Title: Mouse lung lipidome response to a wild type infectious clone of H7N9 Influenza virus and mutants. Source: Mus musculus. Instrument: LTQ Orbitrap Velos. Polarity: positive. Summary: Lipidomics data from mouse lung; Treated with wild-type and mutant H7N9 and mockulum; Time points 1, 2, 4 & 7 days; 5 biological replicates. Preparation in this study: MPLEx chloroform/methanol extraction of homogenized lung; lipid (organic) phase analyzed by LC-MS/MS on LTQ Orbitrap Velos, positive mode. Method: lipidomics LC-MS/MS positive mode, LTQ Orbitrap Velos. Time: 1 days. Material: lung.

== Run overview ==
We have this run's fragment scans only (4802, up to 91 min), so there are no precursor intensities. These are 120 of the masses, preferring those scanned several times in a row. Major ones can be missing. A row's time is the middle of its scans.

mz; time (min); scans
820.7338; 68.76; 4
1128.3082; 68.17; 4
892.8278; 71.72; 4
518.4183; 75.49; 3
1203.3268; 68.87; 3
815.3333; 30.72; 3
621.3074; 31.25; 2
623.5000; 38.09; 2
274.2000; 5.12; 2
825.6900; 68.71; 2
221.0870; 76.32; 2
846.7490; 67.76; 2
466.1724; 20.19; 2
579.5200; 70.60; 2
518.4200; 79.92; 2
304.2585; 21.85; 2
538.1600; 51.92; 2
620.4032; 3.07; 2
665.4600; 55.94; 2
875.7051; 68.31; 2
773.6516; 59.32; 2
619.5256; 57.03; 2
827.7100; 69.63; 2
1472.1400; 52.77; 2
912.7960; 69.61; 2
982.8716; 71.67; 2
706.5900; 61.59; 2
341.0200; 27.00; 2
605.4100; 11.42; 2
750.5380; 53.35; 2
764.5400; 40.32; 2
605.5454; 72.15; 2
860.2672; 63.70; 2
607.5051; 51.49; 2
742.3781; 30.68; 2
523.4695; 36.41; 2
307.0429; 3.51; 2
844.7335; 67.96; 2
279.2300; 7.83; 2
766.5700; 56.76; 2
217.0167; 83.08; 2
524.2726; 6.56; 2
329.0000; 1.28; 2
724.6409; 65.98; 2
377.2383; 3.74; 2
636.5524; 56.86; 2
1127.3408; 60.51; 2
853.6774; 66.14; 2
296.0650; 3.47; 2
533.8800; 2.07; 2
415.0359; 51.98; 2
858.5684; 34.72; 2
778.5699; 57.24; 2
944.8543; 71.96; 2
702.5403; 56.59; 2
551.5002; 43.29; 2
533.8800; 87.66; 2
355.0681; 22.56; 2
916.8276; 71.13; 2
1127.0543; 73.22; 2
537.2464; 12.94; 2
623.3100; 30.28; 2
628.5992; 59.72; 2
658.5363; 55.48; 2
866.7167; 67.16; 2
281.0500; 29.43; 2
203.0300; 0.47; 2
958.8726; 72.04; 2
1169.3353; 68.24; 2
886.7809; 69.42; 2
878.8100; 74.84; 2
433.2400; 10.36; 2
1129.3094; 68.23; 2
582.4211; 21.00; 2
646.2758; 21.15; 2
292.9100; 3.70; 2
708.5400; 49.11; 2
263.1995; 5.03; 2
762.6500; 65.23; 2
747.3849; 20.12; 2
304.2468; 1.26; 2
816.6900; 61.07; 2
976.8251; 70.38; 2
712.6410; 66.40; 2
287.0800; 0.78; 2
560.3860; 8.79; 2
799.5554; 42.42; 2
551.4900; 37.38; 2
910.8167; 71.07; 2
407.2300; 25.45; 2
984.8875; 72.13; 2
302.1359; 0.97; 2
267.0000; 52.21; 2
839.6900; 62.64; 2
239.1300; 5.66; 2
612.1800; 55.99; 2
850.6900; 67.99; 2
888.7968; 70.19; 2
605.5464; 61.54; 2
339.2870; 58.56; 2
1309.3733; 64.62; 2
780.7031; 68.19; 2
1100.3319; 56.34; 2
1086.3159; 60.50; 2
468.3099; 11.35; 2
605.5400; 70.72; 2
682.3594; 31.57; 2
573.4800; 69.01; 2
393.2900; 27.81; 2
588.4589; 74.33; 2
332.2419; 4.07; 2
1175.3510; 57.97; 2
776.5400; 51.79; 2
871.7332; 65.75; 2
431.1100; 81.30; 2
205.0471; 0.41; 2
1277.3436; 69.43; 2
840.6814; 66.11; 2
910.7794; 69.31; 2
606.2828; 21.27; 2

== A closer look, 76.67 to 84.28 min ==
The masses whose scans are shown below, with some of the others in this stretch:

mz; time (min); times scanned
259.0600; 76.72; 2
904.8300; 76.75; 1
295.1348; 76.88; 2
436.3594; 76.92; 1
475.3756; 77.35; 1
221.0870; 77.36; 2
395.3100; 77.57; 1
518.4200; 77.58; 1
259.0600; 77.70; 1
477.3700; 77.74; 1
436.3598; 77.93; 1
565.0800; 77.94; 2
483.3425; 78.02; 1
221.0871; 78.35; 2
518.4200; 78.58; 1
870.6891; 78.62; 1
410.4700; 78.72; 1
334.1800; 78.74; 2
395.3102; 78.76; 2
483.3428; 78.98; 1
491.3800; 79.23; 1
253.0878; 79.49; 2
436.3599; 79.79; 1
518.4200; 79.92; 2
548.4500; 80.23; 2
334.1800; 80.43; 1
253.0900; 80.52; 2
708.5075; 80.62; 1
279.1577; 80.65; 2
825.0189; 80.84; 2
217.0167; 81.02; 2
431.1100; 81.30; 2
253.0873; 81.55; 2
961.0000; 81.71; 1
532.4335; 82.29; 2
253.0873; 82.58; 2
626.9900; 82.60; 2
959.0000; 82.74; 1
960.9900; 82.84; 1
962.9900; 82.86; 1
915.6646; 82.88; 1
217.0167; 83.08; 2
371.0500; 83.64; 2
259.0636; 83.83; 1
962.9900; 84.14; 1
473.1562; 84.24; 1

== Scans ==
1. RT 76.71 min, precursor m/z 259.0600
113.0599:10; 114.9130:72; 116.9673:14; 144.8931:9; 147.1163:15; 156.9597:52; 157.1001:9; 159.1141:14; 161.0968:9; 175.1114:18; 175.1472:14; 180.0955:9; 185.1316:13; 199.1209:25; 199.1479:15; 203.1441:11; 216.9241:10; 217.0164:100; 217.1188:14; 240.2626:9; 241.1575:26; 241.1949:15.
No confident match or formula.

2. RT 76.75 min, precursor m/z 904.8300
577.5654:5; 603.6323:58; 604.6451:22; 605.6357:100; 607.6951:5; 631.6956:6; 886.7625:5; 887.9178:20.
Composition C57H110NO6+; not identified further. This scan alone may not settle the call.

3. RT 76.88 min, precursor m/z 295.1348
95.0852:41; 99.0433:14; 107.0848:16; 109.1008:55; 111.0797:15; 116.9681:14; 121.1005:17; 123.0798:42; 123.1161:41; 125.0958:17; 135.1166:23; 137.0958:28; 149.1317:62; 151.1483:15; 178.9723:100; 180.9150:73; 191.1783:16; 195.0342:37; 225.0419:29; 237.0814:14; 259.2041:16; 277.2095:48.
Fragments with one fitting formula: 149.1317 C11H17+, 137.0958 C9H13O+, 123.1161 C9H15+, 109.1008 C8H13+, 95.0852 C7H11+.

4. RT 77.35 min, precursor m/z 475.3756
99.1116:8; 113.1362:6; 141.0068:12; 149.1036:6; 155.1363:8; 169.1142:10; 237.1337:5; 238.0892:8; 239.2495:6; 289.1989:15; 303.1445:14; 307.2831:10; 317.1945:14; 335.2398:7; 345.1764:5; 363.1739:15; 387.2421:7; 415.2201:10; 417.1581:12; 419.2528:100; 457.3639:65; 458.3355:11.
Ion formula probably C30H51O4+. Much of the strong signal is not assigned to this ion.

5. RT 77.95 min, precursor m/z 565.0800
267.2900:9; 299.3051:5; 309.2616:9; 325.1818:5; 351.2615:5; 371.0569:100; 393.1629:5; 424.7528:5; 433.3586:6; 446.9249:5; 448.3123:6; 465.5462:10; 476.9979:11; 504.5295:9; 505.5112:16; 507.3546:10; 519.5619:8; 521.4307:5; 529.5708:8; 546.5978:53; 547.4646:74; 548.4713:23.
Ion formula probably C16H27N2O16P2+.

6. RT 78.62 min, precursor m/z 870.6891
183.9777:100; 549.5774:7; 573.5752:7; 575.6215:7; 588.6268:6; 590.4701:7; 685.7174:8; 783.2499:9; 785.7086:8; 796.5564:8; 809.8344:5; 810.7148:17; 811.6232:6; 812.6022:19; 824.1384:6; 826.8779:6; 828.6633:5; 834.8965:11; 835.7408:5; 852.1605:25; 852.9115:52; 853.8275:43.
Ion formula probably C50H97NO8P+.

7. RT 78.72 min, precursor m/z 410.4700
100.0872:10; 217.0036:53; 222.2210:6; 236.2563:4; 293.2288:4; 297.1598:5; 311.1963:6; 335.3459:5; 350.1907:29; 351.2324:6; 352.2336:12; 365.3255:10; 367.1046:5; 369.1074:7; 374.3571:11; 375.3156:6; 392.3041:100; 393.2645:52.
Ion formula probably C28H60N+.

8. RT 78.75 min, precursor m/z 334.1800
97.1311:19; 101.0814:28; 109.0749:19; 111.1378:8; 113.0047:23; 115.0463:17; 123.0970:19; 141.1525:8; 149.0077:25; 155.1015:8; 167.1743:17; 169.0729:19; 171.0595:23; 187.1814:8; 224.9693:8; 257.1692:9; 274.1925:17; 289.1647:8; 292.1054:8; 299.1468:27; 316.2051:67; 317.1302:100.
Fragments with one fitting formula: 109.0749 C6H9N2+, 101.0814 C3H9N4+.

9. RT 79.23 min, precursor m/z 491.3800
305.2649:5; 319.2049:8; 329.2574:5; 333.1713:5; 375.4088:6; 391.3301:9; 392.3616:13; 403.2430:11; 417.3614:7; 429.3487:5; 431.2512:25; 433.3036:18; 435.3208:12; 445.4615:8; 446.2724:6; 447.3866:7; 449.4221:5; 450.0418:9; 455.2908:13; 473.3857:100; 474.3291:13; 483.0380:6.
Ion formula probably C29H51N2O4+. This scan alone may not settle the call. Much of the strong signal is not assigned to this ion.

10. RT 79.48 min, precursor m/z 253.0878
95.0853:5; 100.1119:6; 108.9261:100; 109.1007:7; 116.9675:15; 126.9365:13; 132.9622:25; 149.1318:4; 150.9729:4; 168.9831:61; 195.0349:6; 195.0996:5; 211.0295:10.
Fragments with one fitting formula: 109.1007 C8H13+.

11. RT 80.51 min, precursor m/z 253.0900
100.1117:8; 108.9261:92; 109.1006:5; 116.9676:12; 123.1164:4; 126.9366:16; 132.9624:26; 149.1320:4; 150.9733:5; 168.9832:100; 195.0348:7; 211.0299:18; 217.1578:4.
Fragments with one fitting formula: 109.1006 C8H13+.

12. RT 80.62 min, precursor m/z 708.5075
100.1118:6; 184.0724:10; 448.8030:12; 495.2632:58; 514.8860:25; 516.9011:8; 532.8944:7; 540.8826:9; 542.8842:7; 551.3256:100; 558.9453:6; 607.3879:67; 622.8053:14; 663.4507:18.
Neutral losses: C2H7N to 663.4507. Fragments with one fitting formula: 100.1118 C6H14N+. Candidate ion formulas, none certain: C44H71NO4P+, score 0.08.

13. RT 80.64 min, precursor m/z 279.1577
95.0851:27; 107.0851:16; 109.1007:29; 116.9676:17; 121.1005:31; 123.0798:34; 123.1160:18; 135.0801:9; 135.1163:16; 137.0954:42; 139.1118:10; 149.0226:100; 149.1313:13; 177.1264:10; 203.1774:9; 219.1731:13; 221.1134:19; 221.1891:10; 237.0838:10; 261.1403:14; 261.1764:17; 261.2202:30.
Assigned ions: 149.0226 C8H5O3+, 137.0954 C9H13O+. Likely formula C16H22O4 ([M+H]+, ion C16H23O4+). Likely class: Benzene and substituted derivatives.
Candidates for C16H22O4 [M+H]+, with the chance of each: Dibutyl phthalate, CCCCOC(=O)c1ccccc1C(=O)OCCCC, p=0.07; Octyl hydrogen phthalate, CCCCCCCCOC(=O)c1ccccc1C(=O)O, p=0.04; other, p=0.89

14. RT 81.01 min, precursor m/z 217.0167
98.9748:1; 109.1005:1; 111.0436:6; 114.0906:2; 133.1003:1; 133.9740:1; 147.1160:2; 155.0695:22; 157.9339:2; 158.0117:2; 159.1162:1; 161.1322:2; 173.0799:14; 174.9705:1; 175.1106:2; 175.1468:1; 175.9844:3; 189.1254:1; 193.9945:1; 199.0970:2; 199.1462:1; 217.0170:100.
Fragments with one fitting formula: 111.0436 C6H7O2+.

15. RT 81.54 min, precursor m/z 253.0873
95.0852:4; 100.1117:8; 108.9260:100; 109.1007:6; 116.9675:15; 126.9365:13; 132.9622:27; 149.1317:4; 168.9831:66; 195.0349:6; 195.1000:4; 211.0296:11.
Fragments with one fitting formula: 109.1007 C8H13+.

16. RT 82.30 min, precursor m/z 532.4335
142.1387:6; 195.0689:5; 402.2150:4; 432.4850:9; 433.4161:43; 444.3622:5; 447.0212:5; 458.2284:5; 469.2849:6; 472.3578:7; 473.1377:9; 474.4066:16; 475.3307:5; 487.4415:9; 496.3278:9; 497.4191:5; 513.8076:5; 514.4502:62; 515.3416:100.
Ion formula probably C33H58NO4+. This scan alone may not settle the call.

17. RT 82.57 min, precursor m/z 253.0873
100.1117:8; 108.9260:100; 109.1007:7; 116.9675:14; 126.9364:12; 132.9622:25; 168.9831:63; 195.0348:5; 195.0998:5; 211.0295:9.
Fragments with one fitting formula: 109.1007 C8H13+.

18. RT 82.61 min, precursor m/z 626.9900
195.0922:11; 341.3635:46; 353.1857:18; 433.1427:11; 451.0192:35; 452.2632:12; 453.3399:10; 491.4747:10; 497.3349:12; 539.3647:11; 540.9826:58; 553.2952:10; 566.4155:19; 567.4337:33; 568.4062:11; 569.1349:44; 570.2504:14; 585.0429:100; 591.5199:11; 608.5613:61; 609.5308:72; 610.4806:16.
Reads as inorganic or metal-containing ion. This scan alone may not settle the call.

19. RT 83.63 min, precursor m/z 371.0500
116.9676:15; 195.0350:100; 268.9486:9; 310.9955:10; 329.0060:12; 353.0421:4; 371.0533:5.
Candidate ion formulas, none certain: C15H16FN2O4S2+, score 0.33.

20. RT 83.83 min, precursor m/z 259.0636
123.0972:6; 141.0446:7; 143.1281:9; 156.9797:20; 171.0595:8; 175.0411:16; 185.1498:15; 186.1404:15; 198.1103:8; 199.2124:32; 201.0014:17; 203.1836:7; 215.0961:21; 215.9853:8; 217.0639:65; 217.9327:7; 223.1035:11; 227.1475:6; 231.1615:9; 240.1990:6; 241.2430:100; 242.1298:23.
Fragments with one fitting formula: 141.0446 C9H5N2+.

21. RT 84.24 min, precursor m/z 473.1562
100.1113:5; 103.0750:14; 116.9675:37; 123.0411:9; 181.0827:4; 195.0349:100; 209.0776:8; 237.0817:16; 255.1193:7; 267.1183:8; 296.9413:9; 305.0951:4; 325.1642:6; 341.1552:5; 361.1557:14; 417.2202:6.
Fragments with one fitting formula: 103.0750 C5H11O2+, 100.1113 C6H14N+.

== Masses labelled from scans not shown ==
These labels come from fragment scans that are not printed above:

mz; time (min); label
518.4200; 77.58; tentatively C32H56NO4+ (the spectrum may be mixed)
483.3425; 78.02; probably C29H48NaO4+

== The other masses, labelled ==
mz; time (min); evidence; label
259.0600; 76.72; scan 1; no label
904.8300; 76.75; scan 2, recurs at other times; probably C57H110NO6+ (perhaps background, or a peak's tail)
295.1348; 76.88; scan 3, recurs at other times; no label (perhaps background, or a peak's tail)
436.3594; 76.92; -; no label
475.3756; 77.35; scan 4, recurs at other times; tentatively C30H51O4+ (the spectrum may be mixed) (perhaps background, or a peak's tail)
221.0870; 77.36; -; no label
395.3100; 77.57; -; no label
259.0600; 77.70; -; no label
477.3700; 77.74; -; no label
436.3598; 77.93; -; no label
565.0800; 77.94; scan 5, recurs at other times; tentatively C16H27N2O16P2+ (perhaps background, or a peak's tail)
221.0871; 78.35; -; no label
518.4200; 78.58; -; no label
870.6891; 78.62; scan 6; tentatively C50H97NO8P+
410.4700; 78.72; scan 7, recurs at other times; tentatively C28H60N+ (perhaps background, or a peak's tail)
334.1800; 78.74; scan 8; no label
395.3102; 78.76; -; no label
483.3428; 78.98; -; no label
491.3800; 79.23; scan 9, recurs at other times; tentatively C29H51N2O4+ (the spectrum may be mixed) (perhaps background, or a peak's tail)
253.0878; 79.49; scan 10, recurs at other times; no label (perhaps background, or a peak's tail)
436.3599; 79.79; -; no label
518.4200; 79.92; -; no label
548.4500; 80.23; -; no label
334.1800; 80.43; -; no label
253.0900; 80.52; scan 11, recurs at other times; no label (perhaps background, or a peak's tail)
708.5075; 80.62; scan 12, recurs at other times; no label (perhaps background, or a peak's tail)
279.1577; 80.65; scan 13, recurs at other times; probably C16H22O4 [M+H]+ (perhaps background, or a peak's tail)
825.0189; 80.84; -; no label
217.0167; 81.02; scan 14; no label
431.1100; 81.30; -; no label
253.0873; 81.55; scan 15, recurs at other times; no label (perhaps background, or a peak's tail)
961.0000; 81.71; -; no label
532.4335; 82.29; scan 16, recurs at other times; tentatively C33H58NO4+ (perhaps background, or a peak's tail)
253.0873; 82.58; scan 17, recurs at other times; no label (perhaps background, or a peak's tail)
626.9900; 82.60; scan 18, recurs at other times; probably an inorganic or metal-containing ion (perhaps background, or a peak's tail)
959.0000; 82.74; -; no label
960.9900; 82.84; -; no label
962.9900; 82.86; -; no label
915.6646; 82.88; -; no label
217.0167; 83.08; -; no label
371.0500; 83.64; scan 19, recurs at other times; no label (perhaps background, or a peak's tail)
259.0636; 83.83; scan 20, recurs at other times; no label (perhaps background, or a peak's tail)
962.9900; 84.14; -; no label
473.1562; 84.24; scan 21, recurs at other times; no label (perhaps background, or a peak's tail)